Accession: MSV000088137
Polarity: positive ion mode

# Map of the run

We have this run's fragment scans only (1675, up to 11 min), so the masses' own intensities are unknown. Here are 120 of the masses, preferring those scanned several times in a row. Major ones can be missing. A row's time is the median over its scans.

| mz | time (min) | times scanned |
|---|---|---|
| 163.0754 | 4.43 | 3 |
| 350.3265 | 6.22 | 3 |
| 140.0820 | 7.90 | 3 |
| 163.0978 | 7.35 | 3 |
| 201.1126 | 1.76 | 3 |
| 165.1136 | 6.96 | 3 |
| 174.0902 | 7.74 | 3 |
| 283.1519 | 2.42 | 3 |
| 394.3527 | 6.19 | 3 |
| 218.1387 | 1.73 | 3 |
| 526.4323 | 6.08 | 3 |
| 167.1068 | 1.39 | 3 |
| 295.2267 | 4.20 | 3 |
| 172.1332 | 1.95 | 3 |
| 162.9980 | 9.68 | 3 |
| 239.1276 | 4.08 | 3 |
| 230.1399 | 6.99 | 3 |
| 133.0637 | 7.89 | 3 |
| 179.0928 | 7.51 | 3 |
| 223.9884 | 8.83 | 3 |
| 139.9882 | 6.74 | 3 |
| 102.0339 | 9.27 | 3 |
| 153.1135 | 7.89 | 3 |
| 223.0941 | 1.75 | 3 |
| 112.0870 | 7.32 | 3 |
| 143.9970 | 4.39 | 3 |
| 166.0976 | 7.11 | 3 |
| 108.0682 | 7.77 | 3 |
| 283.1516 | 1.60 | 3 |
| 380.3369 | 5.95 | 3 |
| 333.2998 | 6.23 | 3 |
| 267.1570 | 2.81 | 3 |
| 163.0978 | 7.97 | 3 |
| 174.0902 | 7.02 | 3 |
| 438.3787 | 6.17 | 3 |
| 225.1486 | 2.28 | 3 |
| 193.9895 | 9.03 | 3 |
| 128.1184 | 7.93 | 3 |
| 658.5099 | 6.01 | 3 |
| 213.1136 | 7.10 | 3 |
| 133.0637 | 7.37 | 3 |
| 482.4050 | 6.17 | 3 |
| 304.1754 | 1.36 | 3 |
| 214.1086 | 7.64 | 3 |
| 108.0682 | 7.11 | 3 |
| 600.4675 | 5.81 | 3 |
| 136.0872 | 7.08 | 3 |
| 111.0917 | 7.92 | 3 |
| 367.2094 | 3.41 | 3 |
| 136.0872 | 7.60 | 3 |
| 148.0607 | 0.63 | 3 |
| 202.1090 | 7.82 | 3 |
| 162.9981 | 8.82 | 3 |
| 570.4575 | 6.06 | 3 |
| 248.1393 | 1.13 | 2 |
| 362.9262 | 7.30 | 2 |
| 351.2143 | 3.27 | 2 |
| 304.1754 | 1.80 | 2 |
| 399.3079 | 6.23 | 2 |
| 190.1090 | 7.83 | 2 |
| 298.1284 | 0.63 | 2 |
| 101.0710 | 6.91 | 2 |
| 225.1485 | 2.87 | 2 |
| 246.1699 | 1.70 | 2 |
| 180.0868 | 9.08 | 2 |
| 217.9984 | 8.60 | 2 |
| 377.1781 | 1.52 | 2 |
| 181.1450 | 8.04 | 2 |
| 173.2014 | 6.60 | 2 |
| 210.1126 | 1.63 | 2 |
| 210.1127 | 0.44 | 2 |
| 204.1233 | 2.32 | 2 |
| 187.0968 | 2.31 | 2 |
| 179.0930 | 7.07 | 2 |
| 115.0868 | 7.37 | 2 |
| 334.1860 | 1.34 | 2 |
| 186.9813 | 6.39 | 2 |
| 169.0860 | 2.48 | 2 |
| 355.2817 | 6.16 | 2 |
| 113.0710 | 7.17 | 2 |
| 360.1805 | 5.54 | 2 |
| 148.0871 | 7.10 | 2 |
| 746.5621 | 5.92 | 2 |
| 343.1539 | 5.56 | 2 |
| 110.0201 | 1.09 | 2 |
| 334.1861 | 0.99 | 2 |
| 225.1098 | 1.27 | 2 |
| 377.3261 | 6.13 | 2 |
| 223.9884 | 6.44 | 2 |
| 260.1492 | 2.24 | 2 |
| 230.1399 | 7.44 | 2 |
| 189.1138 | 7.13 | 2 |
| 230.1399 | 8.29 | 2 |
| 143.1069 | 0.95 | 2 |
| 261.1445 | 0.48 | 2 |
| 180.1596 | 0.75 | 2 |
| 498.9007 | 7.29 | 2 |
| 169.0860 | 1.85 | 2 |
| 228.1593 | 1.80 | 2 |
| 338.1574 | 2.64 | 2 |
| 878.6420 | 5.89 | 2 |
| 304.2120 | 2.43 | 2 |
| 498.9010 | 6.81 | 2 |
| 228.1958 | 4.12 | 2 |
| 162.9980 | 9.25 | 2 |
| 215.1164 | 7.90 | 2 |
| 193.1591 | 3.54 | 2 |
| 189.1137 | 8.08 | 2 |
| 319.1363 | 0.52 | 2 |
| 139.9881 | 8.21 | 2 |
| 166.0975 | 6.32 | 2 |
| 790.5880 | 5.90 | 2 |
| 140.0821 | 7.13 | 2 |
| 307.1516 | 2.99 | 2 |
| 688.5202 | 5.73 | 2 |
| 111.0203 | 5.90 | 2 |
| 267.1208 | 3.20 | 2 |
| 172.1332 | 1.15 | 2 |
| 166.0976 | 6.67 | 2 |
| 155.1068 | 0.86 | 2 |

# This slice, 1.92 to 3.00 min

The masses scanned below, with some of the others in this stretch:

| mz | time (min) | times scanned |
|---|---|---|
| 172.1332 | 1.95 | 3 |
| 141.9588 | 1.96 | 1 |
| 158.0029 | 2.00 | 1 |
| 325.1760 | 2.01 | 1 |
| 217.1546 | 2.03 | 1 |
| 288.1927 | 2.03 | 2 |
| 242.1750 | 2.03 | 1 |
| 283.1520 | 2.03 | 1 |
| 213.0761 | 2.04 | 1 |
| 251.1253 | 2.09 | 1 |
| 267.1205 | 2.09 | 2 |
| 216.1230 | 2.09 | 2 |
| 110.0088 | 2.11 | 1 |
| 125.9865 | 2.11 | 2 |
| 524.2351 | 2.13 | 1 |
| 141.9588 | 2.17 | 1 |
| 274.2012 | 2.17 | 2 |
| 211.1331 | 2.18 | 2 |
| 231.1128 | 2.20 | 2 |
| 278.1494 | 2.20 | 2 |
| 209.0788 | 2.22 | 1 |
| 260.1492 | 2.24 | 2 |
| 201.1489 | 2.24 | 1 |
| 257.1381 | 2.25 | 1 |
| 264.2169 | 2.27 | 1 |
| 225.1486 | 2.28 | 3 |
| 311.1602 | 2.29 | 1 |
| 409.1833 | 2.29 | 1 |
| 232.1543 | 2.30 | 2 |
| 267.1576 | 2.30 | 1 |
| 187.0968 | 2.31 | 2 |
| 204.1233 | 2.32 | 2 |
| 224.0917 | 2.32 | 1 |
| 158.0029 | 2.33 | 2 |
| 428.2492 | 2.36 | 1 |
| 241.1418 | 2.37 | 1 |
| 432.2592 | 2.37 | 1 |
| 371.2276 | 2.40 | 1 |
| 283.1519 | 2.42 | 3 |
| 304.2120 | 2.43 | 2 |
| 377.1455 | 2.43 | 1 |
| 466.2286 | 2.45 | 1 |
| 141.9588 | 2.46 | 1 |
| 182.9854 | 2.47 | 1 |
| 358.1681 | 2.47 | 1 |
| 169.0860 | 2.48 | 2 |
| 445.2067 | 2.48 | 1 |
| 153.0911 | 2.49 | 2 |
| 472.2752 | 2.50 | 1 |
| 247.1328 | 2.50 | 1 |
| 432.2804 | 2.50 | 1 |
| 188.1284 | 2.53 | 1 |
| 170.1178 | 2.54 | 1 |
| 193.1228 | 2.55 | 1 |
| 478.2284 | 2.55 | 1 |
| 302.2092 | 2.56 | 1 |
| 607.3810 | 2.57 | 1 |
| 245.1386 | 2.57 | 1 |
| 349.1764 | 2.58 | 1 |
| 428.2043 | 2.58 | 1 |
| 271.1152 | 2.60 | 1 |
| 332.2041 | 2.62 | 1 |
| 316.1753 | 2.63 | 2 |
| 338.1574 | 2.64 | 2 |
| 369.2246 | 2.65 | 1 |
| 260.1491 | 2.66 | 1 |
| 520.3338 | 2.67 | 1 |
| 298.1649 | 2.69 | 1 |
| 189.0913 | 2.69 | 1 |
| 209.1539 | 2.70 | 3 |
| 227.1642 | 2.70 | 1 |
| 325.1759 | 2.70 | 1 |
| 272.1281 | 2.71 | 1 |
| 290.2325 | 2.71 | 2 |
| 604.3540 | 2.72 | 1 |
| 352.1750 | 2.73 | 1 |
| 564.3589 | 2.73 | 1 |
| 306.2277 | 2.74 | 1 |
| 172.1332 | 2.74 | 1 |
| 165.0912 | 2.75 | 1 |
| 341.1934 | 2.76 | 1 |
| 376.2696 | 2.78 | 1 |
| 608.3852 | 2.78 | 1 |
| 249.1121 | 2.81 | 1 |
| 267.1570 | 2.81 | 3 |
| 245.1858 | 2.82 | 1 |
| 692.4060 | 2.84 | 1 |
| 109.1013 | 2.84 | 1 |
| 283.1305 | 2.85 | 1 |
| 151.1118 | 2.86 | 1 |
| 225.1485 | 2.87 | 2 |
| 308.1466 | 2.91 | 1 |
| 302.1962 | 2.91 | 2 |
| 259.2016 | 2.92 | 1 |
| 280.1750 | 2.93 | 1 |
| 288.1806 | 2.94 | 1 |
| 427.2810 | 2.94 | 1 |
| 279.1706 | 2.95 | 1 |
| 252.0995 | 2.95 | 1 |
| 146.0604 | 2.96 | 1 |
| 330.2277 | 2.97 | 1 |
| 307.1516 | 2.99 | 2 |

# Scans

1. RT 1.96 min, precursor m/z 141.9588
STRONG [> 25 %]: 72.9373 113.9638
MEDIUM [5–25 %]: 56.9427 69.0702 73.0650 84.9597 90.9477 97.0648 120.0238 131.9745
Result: Reads as inorganic or metal-containing ion.

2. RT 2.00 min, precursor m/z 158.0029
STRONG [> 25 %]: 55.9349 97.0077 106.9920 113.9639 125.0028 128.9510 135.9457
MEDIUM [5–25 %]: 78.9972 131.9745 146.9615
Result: Probably not a sample metabolite as such: iron adduct ion, FeC5H10O2+. A better scan would help confirm this.

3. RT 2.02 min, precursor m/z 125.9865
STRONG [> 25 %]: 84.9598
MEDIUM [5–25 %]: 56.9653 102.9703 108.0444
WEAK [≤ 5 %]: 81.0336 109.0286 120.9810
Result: Probably not a sample metabolite as such: calcium adduct ion, CaC3H4NO2+.

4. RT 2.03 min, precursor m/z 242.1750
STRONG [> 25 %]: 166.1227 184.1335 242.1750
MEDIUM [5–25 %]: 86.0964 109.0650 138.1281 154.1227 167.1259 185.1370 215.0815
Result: Ion C13H24NO3+, likely [M+H]+ of C13H23NO3; structure open.
Annotated peaks: 242.1750: C13H24NO3+ precursor | 184.1335: C10H18NO2+ (loss of C3H6O) | 166.1227: C10H16NO+ (loss of C3H8O2) | 154.1227: C9H16NO+ (loss of C4H8O2) | 138.1281: C9H16N+ | 109.0650: C7H9O+ | 86.0964: C5H12N+

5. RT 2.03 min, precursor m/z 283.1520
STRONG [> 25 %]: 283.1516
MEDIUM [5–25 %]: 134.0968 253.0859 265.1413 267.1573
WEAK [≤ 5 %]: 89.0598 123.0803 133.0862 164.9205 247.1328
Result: Tentative composition C13H24NaO5+. A better scan would help confirm this.

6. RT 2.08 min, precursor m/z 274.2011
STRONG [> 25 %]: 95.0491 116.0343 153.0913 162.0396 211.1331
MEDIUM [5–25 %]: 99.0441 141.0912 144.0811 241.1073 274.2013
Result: Tentative composition C14H28NO4+. A better scan would help confirm this.
Annotated peaks: 274.2013: C14H28NO4+ precursor | 211.1331: C12H19O3+ | 144.0811: C10H10N+ | 141.0912: C8H13O2+ | 116.0343: C4H6NO3+ | 99.0441: C5H7O2+ | 95.0491: C6H7O+

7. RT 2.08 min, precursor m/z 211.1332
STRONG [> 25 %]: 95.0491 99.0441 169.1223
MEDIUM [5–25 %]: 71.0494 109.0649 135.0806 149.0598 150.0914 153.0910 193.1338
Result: Ion C12H19O3+, likely [M+H]+ of C12H18O3; structure open.
Annotated peaks: 169.1223: C10H17O2+ (loss of C2H2O) | 153.0910: C9H13O2+ (loss of C3H6O) | 149.0598: C9H9O2+ | 135.0806: C9H11O+ (loss of C3H8O2) | 109.0649: C7H9O+ | 99.0441: C5H7O2+ | 95.0491: C6H7O+ | 71.0494: C4H7O+

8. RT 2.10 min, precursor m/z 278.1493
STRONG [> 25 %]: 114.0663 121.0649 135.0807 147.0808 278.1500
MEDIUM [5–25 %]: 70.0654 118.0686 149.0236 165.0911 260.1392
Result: Losses from the precursor: H2O to 260.1392. Formula candidates: C14H20N3O3+ 0.65. If right, neutral C14H19N3O3, [M+H]+. Assuming C14H20N3O3+: assigned product ions: 260.1392 C14H18N3O2+, 165.0911 C10H13O2+, 149.0236 C8H5O3+, 147.0808 C10H11O+, 135.0807 C9H11O+, 121.0649 C8H9O+, 114.0663 C4H8N3O+, 70.0654 C4H8N+.

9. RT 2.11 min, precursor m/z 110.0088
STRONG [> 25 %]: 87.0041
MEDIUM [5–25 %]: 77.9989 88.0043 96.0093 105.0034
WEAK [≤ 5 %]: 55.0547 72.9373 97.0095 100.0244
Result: Probably not a sample metabolite as such: magnesium adduct ion, MgC3H4NO2+.

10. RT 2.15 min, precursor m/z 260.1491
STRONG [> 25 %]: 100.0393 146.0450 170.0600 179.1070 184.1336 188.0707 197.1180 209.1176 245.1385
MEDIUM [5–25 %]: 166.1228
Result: Tentative composition C12H22NO5+.
Annotated peaks: 197.1180: C11H17O3+ (loss of CH5NO2) | 184.1336: C10H18NO2+ (loss of C2H4O3) | 179.1070: C11H15O2+ | 166.1228: C10H16NO+ (loss of C2H6O4) | 146.0450: C5H8NO4+ | 100.0393: C4H6NO2+

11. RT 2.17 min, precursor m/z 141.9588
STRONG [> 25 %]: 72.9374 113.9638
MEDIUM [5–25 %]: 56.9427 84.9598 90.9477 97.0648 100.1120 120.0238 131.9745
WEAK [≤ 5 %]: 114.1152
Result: Reads as inorganic or metal-containing ion.

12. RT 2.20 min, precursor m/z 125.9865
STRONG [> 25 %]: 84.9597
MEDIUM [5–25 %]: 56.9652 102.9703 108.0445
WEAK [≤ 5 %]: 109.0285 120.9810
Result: Probably not a sample metabolite as such: calcium adduct ion, CaC3H4NO2+.

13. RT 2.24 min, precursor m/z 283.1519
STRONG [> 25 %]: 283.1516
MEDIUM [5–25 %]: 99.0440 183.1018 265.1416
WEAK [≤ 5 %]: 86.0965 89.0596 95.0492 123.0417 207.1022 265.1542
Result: Losses from the precursor: H2O to 265.1416. Fragments with one fitting formula: 99.0440 C5H7O2+, 89.0596 C4H9O2+, 86.0965 C5H12N+. Possible markers: 89.0596 (polyethylene glycol unit), 86.0965 (leucine or isoleucine immonium).

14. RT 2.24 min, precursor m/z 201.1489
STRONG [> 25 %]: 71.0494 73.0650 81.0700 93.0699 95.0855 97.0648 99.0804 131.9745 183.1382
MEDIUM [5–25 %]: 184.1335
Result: Ion C11H21O3+, likely [M+H]+ of C11H20O3; structure open.
Annotated peaks: 183.1382: C11H19O2+ (loss of H2O) | 99.0804: C6H11O+ | 97.0648: C6H9O+ | 95.0855: C7H11+ | 93.0699: C7H9+ | 81.0700: C6H9+ | 73.0650: C4H9O+ | 71.0494: C4H7O+

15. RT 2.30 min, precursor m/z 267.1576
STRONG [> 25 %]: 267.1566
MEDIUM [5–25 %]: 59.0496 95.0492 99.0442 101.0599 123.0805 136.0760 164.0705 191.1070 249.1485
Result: Fragments with one fitting formula: 123.0805 C8H11O+, 101.0599 C5H9O2+, 99.0442 C5H7O2+, 95.0492 C6H7O+, 59.0496 C3H7O+.

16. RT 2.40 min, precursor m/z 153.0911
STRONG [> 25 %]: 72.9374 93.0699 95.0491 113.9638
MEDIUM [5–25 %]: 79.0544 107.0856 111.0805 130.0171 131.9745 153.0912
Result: Ion C9H13O2+, likely [M+H]+ of C9H12O2; structure open. Much of the strong signal is not assigned to this ion.

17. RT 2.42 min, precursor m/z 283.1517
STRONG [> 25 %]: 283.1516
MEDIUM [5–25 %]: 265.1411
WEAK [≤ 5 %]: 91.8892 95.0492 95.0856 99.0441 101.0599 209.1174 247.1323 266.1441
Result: Ion C13H24NaO5+, likely [M+Na]+ of C13H24O5; structure open.
Annotated peaks: 283.1516: C13H24NaO5+ precursor | 265.1411: C13H22NaO4+ (loss of H2O) | 209.1174: C12H17O3+ | 101.0599: C5H9O2+ | 99.0441: C5H7O2+ | 95.0856: C7H11+ | 95.0492: C6H7O+

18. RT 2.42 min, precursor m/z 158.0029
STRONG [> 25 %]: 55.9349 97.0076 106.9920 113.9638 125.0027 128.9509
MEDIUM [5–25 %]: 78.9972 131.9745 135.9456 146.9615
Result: Probably not a sample metabolite as such: iron adduct ion, FeC5H10O2+. A better scan would help confirm this.

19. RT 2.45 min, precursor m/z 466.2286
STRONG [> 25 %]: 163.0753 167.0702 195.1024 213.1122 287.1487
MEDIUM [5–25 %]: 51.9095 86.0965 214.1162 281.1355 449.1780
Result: Ion C20H36NO11+, likely [M+NH4]+ of C20H32O11; structure open.
Structure candidates for C20H32O11 [M+NH4]+, most likely first: COc1cc(CCCO)cc(OC)c1OC(CO)COC1OC(CO)C(O)C(O)C1O (in silico), p=0.14 | COc1cc(OC(CO)COC2OC(CO)C(O)C(O)C2O)c(OC)cc1CCCO, p=0.06 | not listed, p=0.80
Annotated peaks: 287.1487: C14H23O6+ | 213.1122: C11H17O4+ | 195.1024: C11H15O3+ | 167.0702: C9H11O3+ | 163.0753: C10H11O2+

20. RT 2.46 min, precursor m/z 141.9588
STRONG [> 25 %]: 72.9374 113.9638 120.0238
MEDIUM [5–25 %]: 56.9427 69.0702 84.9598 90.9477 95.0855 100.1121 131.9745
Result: Reads as inorganic or metal-containing ion.

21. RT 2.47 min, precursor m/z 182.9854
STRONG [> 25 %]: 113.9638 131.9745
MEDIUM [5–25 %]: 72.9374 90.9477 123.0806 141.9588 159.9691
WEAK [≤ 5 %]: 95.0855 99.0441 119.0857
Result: Reads as inorganic or metal-containing ion.

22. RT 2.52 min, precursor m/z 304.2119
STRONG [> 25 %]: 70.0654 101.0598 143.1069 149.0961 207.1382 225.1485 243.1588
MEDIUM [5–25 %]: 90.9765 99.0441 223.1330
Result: Tentative composition C15H30NO5+.
Annotated peaks: 243.1588: C13H23O4+ (loss of C2H7NO) | 225.1485: C13H21O3+ | 223.1330: C13H19O3+ | 207.1382: C13H19O2+ | 149.0961: C10H13O+ | 143.1069: C8H15O2+ | 101.0598: C5H9O2+ | 99.0441: C5H7O2+

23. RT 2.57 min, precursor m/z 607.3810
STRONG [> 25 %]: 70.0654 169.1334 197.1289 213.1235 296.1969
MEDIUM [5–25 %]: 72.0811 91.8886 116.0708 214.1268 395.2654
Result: [M+H]+ of C30H50N6O7; a weak lead is CC(C)C(NC(=O)C1CCCN1)C(=O)NC(C(=O)NC(C(=O)N1CCCC1C(=O)N1CCCC1C(=O)O)C(C)C)C(C)C or something close to it. Class: Polypeptides.
Annotated peaks: 395.2654: C20H35N4O4+ | 296.1969: C15H26N3O3+ | 213.1235: C10H17N2O3+ | 197.1289: C10H17N2O2+ | 169.1334: C9H17N2O+ | 116.0708: C5H10NO2+ | 72.0811: C4H10N+ | 70.0654: C4H8N+

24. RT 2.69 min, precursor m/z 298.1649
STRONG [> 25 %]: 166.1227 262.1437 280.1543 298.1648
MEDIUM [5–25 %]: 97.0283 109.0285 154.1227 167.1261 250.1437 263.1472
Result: The ion is C15H24NO5+.
Annotated peaks: 298.1648: C15H24NO5+ precursor | 280.1543: C15H22NO4+ (loss of H2O) | 262.1437: C15H20NO3+ (loss of 2 H2O) | 250.1437: C14H20NO3+ (loss of CH4O2) | 166.1227: C10H16NO+ | 154.1227: C9H16NO+ | 109.0285: C6H5O2+ | 97.0283: C5H5O2+

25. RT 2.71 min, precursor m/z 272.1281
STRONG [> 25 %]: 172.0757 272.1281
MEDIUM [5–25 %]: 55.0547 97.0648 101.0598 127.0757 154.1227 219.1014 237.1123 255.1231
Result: The ion is C16H18NO3+.
Annotated peaks: 272.1281: C16H18NO3+ precursor | 219.1014: C13H15O3+ (loss of C3H3N) | 172.0757: C11H10NO+ | 127.0757: C7H11O2+ | 101.0598: C5H9O2+ | 97.0648: C6H9O+ | 55.0547: C4H7+

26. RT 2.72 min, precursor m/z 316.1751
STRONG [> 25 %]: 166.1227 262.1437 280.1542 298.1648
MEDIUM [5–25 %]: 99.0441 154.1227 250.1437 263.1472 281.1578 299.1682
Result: Ion C15H26NO6+, likely [M+H]+ of C15H25NO6; structure open.
Structure candidates for C15H25NO6 [M+H]+, most likely first: O=C(CN1CC2(CCCCC2)CC1=O)C(O)C(O)C(O)CO (in silico), p=0.15 | not listed, p=0.85
Annotated peaks: 298.1648: C15H24NO5+ (loss of H2O) | 280.1542: C15H22NO4+ (loss of 2 H2O) | 262.1437: C15H20NO3+ (loss of 3 H2O) | 250.1437: C14H20NO3+ | 166.1227: C10H16NO+ | 154.1227: C9H16NO+ | 99.0441: C5H7O2+

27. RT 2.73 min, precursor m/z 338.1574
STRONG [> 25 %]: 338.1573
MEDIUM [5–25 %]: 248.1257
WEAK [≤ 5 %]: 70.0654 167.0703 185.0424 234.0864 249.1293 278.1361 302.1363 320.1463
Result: Appears at about the same time as scan 26, and together they fit one molecule, C15H25NO6, as [M+H]+ there and [M+Na]+ here. The ion is then C15H25NNaO6+.
Annotated peaks: 338.1573: C15H25NNaO6+ precursor | 320.1463: C15H23NNaO5+ (loss of H2O) | 278.1361: C13H21NNaO4+ (loss of C2H4O2) | 248.1257: C12H19NNaO3+ (loss of C3H6O3) | 185.0424: C6H10NaO5+ | 167.0703: C9H11O3+ | 70.0654: C4H8N+

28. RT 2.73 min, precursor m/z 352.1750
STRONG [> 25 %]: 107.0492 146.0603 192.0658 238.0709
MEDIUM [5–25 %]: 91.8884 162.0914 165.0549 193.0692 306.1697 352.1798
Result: Ion C18H26NO6+, likely [M+H]+ of C18H25NO6; structure open. Class: Carboxylic acids and derivatives.
Annotated peaks: 352.1798: C18H26NO6+ precursor | 306.1697: C17H24NO4+ (loss of CH2O2) | 238.0709: C11H12NO5+ | 192.0658: C10H10NO3+ | 165.0549: C9H9O3+ | 162.0914: C10H12NO+ | 146.0603: C9H8NO+ | 107.0492: C7H7O+

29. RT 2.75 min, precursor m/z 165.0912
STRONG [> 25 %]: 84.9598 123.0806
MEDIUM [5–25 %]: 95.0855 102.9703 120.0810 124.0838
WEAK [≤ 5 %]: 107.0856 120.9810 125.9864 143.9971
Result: The ion is C10H13O2+.
Annotated peaks: 123.0806: C8H11O+ (loss of C2H2O) | 107.0856: C8H11+ (loss of C2H2O2) | 95.0855: C7H11+ (loss of C3H2O2)

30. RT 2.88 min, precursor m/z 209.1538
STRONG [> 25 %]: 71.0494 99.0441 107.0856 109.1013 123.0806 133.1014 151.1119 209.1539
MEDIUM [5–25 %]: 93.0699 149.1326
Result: The ion is C13H21O2+.
Annotated peaks: 209.1539: C13H21O2+ precursor | 151.1119: C10H15O+ (loss of C3H6O) | 149.1326: C11H17+ (loss of C2H4O2) | 133.1014: C10H13+ (loss of C3H8O2) | 123.0806: C8H11O+ (loss of C5H10O) | 109.1013: C8H13+ | 107.0856: C8H11+ | 99.0441: C5H7O2+ | 93.0699: C7H9+ | 71.0494: C4H7O+

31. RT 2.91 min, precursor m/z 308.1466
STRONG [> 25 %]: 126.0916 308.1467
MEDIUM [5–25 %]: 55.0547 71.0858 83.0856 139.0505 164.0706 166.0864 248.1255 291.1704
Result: Tentative composition C14H23NNaO5+. This ion alone may not settle the call.
Annotated peaks: 308.1467: C14H23NNaO5+ precursor | 248.1255: C12H19NNaO3+ (loss of C2H4O2) | 166.0864: C9H12NO2+ | 164.0706: C9H10NO2+ | 126.0916: C7H12NO+ | 83.0856: C6H11+ | 71.0858: C5H11+ | 55.0547: C4H7+

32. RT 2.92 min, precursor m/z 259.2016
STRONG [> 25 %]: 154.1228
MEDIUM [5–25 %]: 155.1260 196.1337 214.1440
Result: Tentative composition C13H27N2O3+. Class: Carboxylic acids and derivatives.
Structure candidates for C13H23NO3 [M+NH4]+, most likely first: 2-[1-[(butanoylamino)methyl]cyclohexyl]acetic acid, CCCC(=O)NCC1(CC(=O)O)CCCCC1, p=0.49 | 2-[1-[(2-methylpropanoylamino)methyl]cyclohexyl]acetic acid, CC(C)C(=O)NCC1(CC(=O)O)CCCCC1, p=0.03 | not listed, p=0.48
Annotated peaks: 214.1440: C11H20NO3+ (loss of C2H7N) | 196.1337: C11H18NO2+ | 154.1228: C9H16NO+

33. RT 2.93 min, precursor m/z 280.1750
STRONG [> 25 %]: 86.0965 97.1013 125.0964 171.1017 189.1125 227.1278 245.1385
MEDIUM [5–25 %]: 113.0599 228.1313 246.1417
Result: The ion is C12H26NO6+.
Annotated peaks: 245.1385: C12H21O5+ (loss of H2O + NH3) | 227.1278: C12H19O4+ (loss of 2 H2O + NH3) | 189.1125: C9H17O4+ (loss of C3H9NO2) | 171.1017: C9H15O3+ | 125.0964: C8H13O+ | 113.0599: C6H9O2+ | 97.1013: C7H13+

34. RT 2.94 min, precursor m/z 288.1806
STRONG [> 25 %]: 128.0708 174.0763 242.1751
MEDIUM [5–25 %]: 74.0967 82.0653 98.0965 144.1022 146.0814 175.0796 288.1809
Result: Ion C14H26NO5+, likely [M+H]+ of C14H25NO5; structure open. Class: Carboxylic acids and derivatives.
Annotated peaks: 288.1809: C14H26NO5+ precursor | 242.1751: C13H24NO3+ (loss of CH2O2) | 174.0763: C7H12NO4+ | 146.0814: C6H12NO3+ | 144.1022: C7H14NO2+ | 128.0708: C6H10NO2+ | 98.0965: C6H12N+ | 82.0653: C5H8N+ | 74.0967: C4H12N+

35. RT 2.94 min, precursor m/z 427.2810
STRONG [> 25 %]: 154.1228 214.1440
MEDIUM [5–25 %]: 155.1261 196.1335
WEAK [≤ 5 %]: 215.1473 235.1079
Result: The ion is C22H39N2O6+.
Annotated peaks: 214.1440: C11H20NO3+ | 196.1335: C11H18NO2+ | 154.1228: C9H16NO+

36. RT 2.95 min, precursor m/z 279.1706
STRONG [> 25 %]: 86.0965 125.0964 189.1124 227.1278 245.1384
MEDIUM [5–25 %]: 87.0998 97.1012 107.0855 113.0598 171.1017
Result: Ion C15H23N2O3+, likely [M+H]+ of C15H22N2O3; structure open. Class: Carboxylic acids and derivatives.
Structure candidates for C15H22N2O3 [M+H]+, most likely first: H-Leu-Phe-OH, CC(C)CC(N)C(=O)NC(Cc1ccccc1)C(=O)O, p=0.06 | H-Ile-Phe, CCC(C)C(N)C(=O)NC(Cc1ccccc1)C(=O)O, p=0.04 | not listed, p=0.90
Annotated peaks: 171.1017: C9H15O3+ | 125.0964: C8H13O+ | 113.0598: C6H9O2+ | 107.0855: C8H11+ | 97.1012: C7H13+ | 86.0965: C5H12N+

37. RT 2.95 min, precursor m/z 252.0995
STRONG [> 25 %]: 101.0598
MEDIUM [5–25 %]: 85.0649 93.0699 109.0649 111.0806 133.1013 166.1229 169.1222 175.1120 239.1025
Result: Losses from the precursor: C2H8NO4P to 111.0806. Fragments with one fitting formula: 169.1222 C10H17O2+, 133.1013 C10H13+, 111.0806 C7H11O+, 109.0649 C7H9O+, 101.0598 C5H9O2+, 93.0699 C7H9+, 85.0649 C5H9O+.

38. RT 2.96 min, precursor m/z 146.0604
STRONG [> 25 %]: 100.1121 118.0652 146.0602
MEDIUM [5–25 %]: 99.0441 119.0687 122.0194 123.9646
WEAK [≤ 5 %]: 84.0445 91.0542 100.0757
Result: The ion is C9H8NO+. Class: Indoles and derivatives.
Annotated peaks: 146.0602: C9H8NO+ precursor | 118.0652: C8H8N+ (loss of CO) | 91.0542: C7H7+ (loss of C2HNO)

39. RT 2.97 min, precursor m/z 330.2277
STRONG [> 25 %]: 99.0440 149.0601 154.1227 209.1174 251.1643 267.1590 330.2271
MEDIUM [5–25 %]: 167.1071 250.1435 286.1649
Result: The ion is C17H32NO5+.
Annotated peaks: 330.2271: C17H32NO5+ precursor | 286.1649: C14H24NO5+ (loss of C3H8) | 267.1590: C15H23O4+ | 251.1643: C15H23O3+ | 250.1435: C14H20NO3+ | 167.1071: C10H15O2+ | 154.1227: C9H16NO+ | 149.0601: C9H9O2+ | 99.0440: C5H7O2+

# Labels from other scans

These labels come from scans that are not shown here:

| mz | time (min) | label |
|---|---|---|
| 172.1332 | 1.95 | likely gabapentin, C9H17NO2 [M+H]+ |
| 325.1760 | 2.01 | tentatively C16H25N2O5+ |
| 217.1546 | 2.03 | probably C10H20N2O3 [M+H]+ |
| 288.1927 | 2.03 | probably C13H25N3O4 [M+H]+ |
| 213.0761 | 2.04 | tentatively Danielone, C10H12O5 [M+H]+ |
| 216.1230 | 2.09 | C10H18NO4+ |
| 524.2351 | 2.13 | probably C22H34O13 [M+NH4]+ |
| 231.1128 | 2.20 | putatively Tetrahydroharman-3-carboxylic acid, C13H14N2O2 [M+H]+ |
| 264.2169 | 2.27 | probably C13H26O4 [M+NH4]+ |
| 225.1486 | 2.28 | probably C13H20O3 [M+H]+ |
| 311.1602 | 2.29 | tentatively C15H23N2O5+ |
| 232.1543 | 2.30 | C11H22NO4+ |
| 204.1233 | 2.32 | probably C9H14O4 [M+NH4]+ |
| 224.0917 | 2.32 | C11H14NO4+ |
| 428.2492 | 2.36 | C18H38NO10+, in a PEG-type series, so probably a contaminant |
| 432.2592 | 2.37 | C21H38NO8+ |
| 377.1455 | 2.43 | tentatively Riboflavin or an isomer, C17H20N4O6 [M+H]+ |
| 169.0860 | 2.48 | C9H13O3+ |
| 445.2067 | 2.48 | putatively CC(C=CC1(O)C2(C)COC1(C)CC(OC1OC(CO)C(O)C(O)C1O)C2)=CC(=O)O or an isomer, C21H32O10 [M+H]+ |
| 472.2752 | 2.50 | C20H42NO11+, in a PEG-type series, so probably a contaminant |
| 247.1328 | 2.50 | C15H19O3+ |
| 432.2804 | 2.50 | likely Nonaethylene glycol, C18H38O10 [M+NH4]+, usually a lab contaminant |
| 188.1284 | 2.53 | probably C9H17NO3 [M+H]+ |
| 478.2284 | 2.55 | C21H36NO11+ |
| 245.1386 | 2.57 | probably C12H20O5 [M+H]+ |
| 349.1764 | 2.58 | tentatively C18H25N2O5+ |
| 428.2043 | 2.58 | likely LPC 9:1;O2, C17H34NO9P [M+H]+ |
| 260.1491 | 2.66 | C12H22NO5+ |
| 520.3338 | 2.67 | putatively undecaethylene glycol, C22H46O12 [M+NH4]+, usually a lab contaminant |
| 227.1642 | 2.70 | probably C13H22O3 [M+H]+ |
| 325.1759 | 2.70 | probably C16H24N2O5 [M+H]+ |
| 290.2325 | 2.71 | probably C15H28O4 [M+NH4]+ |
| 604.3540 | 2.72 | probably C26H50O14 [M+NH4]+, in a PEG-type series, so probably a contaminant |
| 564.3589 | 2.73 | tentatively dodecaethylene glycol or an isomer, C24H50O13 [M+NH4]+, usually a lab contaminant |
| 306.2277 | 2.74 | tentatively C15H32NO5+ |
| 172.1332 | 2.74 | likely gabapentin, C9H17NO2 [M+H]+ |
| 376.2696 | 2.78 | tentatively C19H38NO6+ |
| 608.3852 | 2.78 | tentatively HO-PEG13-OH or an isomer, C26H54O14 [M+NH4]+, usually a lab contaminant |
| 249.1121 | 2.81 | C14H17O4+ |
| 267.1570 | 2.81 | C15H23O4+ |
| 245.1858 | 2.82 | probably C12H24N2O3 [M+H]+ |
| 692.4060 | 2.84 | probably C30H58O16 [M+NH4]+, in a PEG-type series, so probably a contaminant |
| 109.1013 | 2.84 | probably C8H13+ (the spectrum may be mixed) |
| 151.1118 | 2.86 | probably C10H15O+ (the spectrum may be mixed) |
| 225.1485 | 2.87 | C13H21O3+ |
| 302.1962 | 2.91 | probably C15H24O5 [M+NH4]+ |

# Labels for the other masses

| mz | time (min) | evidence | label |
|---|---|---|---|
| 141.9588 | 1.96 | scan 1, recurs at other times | probably an inorganic or metal-containing ion (perhaps background, or a peak's tail) |
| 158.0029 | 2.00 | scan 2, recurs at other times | probably an iron adduct ion (perhaps background, or a peak's tail) |
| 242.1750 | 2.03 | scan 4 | probably C13H23NO3 [M+H]+ |
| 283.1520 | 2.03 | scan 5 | tentatively C13H24NaO5+ |
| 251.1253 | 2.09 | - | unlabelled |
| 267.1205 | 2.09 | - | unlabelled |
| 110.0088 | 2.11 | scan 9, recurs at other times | probably a magnesium adduct ion (perhaps background, or a peak's tail) |
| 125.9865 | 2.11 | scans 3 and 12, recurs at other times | probably a calcium adduct ion (perhaps background, or a peak's tail) |
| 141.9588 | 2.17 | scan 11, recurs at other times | probably an inorganic or metal-containing ion (perhaps background, or a peak's tail) |
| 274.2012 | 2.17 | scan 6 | tentatively C14H28NO4+ |
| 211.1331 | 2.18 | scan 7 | probably C12H18O3 [M+H]+ |
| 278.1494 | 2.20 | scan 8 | unlabelled |
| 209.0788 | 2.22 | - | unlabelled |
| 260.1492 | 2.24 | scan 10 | tentatively C12H22NO5+ |
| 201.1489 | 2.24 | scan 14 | probably C11H20O3 [M+H]+ |
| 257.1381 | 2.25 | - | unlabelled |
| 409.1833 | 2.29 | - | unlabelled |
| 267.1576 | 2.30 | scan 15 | unlabelled |
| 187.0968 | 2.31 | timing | probably [M+H]+ of the molecule that gives 204.1233 (C9H14O4) |
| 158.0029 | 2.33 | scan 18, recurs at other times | probably an iron adduct ion (perhaps background, or a peak's tail) |
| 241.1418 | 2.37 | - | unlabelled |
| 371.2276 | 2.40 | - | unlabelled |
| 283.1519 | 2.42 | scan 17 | probably C13H24O5 [M+Na]+ |
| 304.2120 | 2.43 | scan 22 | tentatively C15H30NO5+ |
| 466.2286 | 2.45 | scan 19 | probably C20H32O11 [M+NH4]+ |
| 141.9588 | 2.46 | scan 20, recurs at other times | probably an inorganic or metal-containing ion (perhaps background, or a peak's tail) |
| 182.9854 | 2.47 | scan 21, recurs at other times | probably an inorganic or metal-containing ion (perhaps background, or a peak's tail) |
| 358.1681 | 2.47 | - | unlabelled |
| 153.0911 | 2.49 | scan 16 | probably C9H12O2 [M+H]+ (the spectrum may be mixed) |
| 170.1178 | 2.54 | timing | probably [M+NH4]+ of the molecule that gives 153.0911 (C9H12O2) |
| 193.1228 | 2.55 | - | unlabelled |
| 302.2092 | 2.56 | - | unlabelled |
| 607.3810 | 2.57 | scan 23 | tentatively CC(C)C(NC(=O)C1CCCN1)C(=O)NC(C(=O)NC(C(=O)N1CCCC1C(=O)N1CCCC1C(=O)O)C(C)C)C(C)C or an isomer, C30H50N6O7 [M+H]+ |
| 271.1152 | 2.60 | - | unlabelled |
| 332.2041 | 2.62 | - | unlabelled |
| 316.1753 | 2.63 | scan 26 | probably C15H25NO6 [M+H]+ |
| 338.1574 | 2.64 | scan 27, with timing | probably [M+Na]+ of the molecule that gives 316.1753 (C15H25NO6) |
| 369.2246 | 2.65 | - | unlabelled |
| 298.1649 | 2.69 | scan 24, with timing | probably [M+H-H2O]+ of the molecule that gives 316.1753 (C15H25NO6) |
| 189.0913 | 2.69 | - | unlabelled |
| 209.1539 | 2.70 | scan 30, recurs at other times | C13H21O2+ (perhaps background, or a peak's tail) |
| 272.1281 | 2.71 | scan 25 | C16H18NO3+ |
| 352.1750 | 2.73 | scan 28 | probably C18H25NO6 [M+H]+ |
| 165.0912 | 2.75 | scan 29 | C10H13O2+ |
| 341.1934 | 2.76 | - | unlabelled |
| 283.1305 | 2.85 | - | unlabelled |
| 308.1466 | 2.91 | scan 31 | tentatively C14H23NNaO5+ |
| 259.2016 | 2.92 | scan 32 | tentatively C13H27N2O3+ |
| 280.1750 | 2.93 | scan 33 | C12H26NO6+ |
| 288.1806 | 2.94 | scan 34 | probably C14H25NO5 [M+H]+ |
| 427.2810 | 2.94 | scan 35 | C22H39N2O6+ |
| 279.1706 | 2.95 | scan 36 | probably C15H22N2O3 [M+H]+ |
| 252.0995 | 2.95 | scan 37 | unlabelled |
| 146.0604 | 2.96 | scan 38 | C9H8NO+ |
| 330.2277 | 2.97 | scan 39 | C17H32NO5+ |
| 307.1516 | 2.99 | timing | probably [M+Na]+ of the molecule that gives 302.1962 (C15H24O5) |

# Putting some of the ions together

- At 2.32 min, 2 masses probably come from one molecule, C9H14O4: 204.1233 [M+NH4]+ and 187.0968 [M+H]+.
- At 2.49 min, 2 masses probably come from one molecule, C9H12O2: 153.0911 [M+H]+ and 170.1178 [M+NH4]+.
- At 2.63 min, 3 masses probably come from one molecule, C15H25NO6: 316.1753 [M+H]+, 338.1574 [M+Na]+ and 298.1649 [M+H-H2O]+.
- At 2.91 min, 2 masses probably come from one molecule, C15H24O5: 302.1962 [M+NH4]+ and 307.1516 [M+Na]+.